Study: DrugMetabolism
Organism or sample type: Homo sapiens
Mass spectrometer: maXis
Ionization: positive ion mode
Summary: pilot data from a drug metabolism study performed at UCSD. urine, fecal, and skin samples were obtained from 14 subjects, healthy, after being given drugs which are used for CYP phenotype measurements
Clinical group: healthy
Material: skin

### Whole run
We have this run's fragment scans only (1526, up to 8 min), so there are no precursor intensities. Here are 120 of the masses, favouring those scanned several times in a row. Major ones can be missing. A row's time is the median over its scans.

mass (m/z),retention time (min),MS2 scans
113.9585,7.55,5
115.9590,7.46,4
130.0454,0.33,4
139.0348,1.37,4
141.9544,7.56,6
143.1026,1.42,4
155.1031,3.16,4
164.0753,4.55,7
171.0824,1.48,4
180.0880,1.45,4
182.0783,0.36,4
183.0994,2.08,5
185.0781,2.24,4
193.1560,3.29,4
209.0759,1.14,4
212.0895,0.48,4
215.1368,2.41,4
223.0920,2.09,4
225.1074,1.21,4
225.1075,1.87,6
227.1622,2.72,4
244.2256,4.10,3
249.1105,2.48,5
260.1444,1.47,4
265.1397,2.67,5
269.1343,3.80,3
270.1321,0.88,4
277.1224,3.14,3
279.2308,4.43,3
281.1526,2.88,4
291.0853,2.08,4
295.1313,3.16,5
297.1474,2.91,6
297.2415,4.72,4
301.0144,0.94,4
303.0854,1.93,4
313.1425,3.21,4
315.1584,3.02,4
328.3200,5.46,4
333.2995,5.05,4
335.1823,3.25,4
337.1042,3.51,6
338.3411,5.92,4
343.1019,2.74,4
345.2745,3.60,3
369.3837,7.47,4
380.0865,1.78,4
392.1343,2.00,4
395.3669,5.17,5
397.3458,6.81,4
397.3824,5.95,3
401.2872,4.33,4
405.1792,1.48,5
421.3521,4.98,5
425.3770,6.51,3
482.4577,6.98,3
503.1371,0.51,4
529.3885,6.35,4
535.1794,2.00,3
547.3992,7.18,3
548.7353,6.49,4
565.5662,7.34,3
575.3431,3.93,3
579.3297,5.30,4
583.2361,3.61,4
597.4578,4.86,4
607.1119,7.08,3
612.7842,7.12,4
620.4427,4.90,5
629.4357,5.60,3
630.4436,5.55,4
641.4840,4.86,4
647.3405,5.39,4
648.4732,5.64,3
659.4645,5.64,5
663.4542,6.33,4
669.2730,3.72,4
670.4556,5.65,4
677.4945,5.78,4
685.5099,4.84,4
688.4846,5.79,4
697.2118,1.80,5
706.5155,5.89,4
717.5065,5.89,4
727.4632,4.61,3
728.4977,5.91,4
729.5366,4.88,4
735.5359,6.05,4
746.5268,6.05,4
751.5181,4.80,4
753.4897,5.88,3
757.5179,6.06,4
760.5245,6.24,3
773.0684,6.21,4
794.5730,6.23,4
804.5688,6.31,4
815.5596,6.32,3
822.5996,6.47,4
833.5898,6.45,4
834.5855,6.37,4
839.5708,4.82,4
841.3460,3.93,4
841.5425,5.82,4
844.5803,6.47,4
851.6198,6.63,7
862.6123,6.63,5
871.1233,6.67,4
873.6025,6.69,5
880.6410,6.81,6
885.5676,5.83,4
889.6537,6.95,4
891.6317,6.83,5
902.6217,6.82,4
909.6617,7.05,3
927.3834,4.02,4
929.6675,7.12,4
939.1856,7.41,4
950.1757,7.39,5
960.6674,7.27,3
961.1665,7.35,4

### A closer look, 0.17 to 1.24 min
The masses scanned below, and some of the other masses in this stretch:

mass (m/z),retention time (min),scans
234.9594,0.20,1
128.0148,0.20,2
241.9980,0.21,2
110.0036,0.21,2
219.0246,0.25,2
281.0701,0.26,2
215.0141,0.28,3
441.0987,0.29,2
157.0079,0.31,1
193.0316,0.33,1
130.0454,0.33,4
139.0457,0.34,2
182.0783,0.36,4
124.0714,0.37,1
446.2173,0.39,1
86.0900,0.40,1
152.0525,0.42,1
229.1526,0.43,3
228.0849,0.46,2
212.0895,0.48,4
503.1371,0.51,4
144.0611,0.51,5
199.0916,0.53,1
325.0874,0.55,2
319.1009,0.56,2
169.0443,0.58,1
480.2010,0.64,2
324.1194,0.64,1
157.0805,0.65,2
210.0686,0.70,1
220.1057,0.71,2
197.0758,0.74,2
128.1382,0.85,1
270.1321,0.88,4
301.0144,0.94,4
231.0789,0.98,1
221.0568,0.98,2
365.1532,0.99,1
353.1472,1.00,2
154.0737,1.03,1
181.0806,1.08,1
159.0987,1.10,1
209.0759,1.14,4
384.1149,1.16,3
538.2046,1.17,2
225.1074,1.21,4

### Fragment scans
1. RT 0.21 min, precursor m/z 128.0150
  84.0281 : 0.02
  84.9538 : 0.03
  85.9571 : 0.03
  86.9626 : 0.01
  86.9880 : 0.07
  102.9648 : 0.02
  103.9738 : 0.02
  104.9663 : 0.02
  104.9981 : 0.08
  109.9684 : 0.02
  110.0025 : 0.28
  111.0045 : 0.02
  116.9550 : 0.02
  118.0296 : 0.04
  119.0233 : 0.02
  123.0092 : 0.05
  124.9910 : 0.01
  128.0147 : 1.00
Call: Ion formula C5H6NOS+; adduct and structure open. A better scan would help confirm this.

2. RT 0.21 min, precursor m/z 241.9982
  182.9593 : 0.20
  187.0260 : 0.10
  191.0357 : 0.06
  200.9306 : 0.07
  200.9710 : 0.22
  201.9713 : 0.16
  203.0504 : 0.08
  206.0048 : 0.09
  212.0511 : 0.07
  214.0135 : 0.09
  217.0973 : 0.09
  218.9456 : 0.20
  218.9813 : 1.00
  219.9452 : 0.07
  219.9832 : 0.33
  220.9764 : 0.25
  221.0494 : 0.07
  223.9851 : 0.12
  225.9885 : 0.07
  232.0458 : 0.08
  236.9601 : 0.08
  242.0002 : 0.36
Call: Reads as inorganic or metal-containing ion. A better scan would help confirm this.

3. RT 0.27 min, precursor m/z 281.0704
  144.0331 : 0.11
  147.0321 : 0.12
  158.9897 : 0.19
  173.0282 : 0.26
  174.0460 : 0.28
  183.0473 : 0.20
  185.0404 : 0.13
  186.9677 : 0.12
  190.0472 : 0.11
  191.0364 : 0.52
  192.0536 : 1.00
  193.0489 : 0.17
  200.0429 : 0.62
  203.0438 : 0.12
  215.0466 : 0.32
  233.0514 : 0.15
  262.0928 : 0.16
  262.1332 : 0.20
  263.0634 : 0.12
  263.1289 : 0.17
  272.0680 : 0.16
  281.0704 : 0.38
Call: Ranked ion formulas (unconfirmed): C11H13N4O3S+, score 0.31.

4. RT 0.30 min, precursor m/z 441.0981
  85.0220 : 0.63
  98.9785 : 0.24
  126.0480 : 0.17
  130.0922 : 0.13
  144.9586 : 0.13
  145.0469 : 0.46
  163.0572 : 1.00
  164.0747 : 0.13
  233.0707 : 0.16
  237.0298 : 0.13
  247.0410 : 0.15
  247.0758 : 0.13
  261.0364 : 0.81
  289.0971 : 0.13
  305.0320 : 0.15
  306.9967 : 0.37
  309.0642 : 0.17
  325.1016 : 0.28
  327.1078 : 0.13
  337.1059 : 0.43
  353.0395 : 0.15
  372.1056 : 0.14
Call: Losses from the precursor: C6H12O6 to 261.0364. Ranked ion formulas (unconfirmed): C22H16F3N4OS+, score 0.28.

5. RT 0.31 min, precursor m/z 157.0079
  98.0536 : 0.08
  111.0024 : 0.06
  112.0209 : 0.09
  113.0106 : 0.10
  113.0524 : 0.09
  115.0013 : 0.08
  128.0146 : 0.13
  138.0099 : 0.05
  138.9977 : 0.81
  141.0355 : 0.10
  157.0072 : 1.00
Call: Losses from the precursor: H2O to 138.9977.

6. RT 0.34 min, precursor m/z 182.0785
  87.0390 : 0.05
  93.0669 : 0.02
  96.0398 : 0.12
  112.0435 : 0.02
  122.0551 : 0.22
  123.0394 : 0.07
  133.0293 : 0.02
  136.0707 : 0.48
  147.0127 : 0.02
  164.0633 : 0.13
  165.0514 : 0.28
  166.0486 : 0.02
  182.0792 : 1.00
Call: Best ion formula, uncertain: C7H13NNaO3+. A better scan would help confirm this.

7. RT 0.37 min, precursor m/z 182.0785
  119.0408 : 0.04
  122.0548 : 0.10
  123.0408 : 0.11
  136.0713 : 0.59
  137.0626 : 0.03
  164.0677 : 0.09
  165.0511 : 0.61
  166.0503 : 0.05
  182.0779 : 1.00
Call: Best ion formula, uncertain: C7H13NNaO3+. A better scan would help confirm this.
Fragment ions:
182.0779 = C7H13NNaO3+ precursor
165.0511 = C7H10NaO3+ (NH3 lost)
164.0677 = C7H11NNaO2+ (H2O lost)
136.0713 = C6H11NNaO+ (CH2O2 lost)
123.0408 = C5H8NaO2+ (C2H5NO lost)

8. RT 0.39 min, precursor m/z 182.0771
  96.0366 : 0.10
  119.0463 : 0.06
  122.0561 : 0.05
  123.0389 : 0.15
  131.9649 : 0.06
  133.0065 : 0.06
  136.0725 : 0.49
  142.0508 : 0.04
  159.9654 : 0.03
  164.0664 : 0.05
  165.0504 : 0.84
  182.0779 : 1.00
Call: Best ion formula, uncertain: C7H13NNaO3+. A better scan would help confirm this.
Fragment ions:
182.0779 = C7H13NNaO3+ precursor
165.0504 = C7H10NaO3+ (NH3 lost)
164.0664 = C7H11NNaO2+ (H2O lost)
136.0725 = C6H11NNaO+ (CH2O2 lost)
122.0561 = C5H9NNaO+ (C2H4O2 lost)
119.0463 = C6H8NaO+ (CH5NO2 lost)

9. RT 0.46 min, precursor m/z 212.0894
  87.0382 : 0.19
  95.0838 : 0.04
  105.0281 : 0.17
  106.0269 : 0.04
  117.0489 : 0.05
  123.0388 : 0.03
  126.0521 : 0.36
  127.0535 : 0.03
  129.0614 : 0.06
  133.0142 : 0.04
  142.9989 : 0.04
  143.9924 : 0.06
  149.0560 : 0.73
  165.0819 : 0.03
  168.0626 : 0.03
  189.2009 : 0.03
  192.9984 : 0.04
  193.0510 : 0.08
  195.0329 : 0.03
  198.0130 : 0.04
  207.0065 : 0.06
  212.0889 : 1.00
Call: Best ion formula, uncertain: C10H14NO4+. A better scan would help confirm this. Much of the strong signal is not assigned to this ion.

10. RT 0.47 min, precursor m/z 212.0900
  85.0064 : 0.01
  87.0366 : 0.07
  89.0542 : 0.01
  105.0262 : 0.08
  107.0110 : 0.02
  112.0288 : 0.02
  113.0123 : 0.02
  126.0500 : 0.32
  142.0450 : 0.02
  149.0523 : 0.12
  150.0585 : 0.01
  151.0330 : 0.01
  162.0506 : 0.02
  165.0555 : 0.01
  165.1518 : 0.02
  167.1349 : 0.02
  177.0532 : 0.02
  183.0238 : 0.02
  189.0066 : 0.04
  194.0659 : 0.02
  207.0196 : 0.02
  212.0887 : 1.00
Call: Best ion formula, uncertain: C10H14NO4+. A better scan would help confirm this.

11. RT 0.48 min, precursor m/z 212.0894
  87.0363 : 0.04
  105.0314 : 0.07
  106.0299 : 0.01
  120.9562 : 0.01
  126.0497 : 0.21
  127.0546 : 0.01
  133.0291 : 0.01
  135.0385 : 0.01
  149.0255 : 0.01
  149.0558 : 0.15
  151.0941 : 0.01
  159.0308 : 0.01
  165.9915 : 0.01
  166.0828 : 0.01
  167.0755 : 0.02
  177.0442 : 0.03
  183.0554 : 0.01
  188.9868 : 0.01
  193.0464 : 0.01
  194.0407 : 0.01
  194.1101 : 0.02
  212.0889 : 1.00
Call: Best ion formula, uncertain: C10H14NO4+. A better scan would help confirm this.

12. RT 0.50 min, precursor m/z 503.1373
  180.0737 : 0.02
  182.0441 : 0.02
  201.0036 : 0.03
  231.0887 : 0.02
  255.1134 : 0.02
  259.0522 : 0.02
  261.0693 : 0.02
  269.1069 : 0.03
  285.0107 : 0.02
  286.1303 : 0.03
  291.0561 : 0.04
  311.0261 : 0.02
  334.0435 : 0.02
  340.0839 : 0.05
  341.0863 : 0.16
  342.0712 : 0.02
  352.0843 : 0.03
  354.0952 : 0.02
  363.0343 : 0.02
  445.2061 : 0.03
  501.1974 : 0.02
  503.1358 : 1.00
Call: Losses from the precursor: C6H10O5 to 341.0863.

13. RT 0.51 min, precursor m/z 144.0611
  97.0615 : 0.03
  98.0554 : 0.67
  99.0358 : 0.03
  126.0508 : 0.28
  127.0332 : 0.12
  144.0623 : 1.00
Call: Losses from the precursor: NH3 to 127.0332, H2O to 126.0508, CH2O2 to 98.0554.

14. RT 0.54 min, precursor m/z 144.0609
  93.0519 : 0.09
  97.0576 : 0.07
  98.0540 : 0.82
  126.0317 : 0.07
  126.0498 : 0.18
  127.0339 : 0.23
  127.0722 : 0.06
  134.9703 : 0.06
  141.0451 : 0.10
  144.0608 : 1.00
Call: Losses from the precursor: NH3 to 127.0339, H2O to 126.0498, CH2O2 to 98.0540.

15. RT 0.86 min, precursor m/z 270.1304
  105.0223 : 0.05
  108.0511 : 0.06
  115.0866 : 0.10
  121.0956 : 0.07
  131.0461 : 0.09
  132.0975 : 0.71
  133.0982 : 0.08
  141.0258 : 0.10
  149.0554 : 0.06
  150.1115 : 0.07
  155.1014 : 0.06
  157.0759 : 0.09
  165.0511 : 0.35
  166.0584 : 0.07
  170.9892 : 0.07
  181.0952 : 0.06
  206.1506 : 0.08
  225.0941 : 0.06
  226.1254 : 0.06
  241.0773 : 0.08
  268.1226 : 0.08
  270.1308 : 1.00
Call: Best ion formula, uncertain: C13H20NO5+. A better scan would help confirm this. Much of the strong signal is not assigned to this ion.

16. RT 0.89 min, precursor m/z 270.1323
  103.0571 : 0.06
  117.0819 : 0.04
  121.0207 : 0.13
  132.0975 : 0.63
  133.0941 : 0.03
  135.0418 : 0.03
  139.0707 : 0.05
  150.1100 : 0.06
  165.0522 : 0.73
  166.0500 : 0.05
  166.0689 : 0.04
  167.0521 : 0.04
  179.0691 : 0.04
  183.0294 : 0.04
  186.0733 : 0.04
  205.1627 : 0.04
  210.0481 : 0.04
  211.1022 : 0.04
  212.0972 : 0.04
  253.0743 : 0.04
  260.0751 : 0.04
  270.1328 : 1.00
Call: Ion formula C13H20NO5+; adduct and structure open. A better scan would help confirm this.

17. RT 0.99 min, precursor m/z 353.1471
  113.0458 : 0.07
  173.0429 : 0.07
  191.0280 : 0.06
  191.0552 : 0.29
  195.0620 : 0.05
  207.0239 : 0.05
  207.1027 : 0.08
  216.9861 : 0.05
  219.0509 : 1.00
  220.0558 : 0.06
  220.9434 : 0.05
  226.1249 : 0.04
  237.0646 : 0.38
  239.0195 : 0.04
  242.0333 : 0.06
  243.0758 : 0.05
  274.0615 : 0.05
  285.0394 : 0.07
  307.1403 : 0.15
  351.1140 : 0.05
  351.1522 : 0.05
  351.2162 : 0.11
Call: Best ion formula, uncertain: C20H21N2O4+. A better scan would help confirm this.
Fragment ions:
307.1403 = C19H19N2O2+ (CH2O2 lost)
243.0758 = C13H11N2O3+
237.0646 = C14H9N2O2+

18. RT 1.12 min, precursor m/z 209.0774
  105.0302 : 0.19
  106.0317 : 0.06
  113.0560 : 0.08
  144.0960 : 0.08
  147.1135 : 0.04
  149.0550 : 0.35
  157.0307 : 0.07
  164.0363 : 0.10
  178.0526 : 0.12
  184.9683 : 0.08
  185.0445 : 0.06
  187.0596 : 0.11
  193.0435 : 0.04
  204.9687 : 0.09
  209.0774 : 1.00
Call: Best ion formula, uncertain: C9H14NaO4+. A better scan would help confirm this.

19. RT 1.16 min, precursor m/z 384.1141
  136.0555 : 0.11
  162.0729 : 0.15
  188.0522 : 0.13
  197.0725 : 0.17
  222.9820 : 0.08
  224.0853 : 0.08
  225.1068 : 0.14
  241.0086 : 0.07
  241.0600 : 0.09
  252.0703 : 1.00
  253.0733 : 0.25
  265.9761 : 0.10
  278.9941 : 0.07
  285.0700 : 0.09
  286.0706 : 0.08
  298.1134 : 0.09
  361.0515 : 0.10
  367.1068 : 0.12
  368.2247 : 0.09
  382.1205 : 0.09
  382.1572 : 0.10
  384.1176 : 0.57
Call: [M+H]+ of C14H17N5O8; best candidate, uncertain: S-N6-succinyladenosine, O=C(O)CC(Nc1ncnc2c1ncn2C1OC(CO)C(O)C1O)C(=O)O.
Fragment ions:
384.1176 = C14H18N5O8+ precursor
298.1134 = C11H16N5O5+ (C3H2O3 lost)
285.0700 = C11H13N2O7+ (C3H5N3O lost)
241.0600 = C13H9N2O3+
241.0086 = C8H5N2O7+
224.0853 = C6H14N3O6+
Structure candidates for C14H17N5O8 [M+H]+, most likely first:
S-N6-succinyladenosine, O=C(O)CC(Nc1ncnc2c1ncn2C1OC(CO)C(O)C1O)C(=O)O (0.66)
something else (0.34)

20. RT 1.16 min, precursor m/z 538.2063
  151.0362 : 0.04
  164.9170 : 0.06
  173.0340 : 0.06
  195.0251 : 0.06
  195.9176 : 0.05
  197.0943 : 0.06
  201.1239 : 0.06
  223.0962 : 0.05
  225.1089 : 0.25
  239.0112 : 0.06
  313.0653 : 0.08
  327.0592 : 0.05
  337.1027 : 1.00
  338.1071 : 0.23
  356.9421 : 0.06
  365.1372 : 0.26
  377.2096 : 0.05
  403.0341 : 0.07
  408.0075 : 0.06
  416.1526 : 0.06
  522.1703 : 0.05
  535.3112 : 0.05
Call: Best ion formula, uncertain: C29H32NO9+.
Fragment ions:
522.1703 = C28H28NO9+ (CH4 lost)
377.2096 = C25H29O3+
365.1372 = C22H21O5+
337.1027 = C20H17O5+
225.1089 = C12H17O4+
223.0962 = C12H15O4+
197.0943 = C14H13O+

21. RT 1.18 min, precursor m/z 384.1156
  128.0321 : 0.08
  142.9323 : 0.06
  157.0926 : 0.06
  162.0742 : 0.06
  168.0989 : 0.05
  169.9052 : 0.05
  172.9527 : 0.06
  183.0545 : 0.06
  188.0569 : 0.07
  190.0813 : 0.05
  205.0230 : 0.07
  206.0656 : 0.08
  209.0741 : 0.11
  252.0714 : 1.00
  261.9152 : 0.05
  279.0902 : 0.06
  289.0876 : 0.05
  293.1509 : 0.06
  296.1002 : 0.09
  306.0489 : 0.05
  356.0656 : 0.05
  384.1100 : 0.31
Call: [M+H]+ of C14H17N5O8, probably S-N6-succinyladenosine, O=C(O)CC(Nc1ncnc2c1ncn2C1OC(CO)C(O)C1O)C(=O)O.
Fragment ions:
384.1100 = C14H18N5O8+ precursor
296.1002 = C11H14N5O5+ (C3H4O3 lost)
279.0902 = C8H15N4O7+
252.0714 = C9H10N5O4+ from *n1cnc2c(NC(CC(=O)O)C(=O)O)ncnc21
205.0230 = C9H5N2O4+
190.0813 = C6H12N3O4+
188.0569 = C8H6N5O+
183.0545 = C11H7N2O+
Structure candidates for C14H17N5O8 [M+H]+, most likely first:
S-N6-succinyladenosine, O=C(O)CC(Nc1ncnc2c1ncn2C1OC(CO)C(O)C1O)C(=O)O (0.79)
something else (0.21)

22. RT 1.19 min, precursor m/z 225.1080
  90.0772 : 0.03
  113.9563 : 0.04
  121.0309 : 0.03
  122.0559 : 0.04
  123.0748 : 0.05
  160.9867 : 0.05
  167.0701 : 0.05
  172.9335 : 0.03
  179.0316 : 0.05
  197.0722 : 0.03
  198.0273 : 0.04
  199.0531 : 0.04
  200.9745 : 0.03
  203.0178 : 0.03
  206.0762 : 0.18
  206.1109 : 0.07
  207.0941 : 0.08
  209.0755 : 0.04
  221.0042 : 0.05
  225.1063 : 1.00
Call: Best ion formula, uncertain: C7H17N2O6+. Possibly formed in the source.

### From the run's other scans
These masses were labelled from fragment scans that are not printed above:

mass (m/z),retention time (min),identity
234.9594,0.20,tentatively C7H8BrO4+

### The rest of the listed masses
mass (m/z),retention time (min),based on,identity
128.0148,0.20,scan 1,probably C5H6NOS+
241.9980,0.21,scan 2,probably an inorganic or metal-containing ion
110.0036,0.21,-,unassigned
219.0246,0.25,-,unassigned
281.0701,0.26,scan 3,unassigned
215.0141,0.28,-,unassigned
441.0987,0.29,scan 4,unassigned
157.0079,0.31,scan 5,unassigned
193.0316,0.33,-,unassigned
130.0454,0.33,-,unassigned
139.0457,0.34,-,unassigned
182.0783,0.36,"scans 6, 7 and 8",tentatively C7H13NNaO3+
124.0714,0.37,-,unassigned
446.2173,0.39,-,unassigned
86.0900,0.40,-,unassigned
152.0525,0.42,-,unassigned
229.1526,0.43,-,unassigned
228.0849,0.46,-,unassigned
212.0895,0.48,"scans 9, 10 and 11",tentatively C10H14NO4+ (the spectrum may be mixed)
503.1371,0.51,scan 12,unassigned
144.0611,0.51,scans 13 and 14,unassigned
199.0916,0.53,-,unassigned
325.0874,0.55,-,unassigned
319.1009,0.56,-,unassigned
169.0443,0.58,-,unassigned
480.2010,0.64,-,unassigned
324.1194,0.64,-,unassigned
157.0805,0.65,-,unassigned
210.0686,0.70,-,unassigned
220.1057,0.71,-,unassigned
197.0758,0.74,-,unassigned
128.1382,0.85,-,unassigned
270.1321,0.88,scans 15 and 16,tentatively C13H20NO5+ (the spectrum may be mixed)
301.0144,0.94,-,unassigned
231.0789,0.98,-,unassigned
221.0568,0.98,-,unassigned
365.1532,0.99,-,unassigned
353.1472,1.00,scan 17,tentatively C20H21N2O4+
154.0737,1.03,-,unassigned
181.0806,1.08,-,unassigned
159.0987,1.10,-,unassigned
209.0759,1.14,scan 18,tentatively C9H14NaO4+
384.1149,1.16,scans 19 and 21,"likely S-N6-succinyladenosine, C14H17N5O8 [M+H]+"
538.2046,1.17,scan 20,tentatively C29H32NO9+
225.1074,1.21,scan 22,tentatively C7H17N2O6+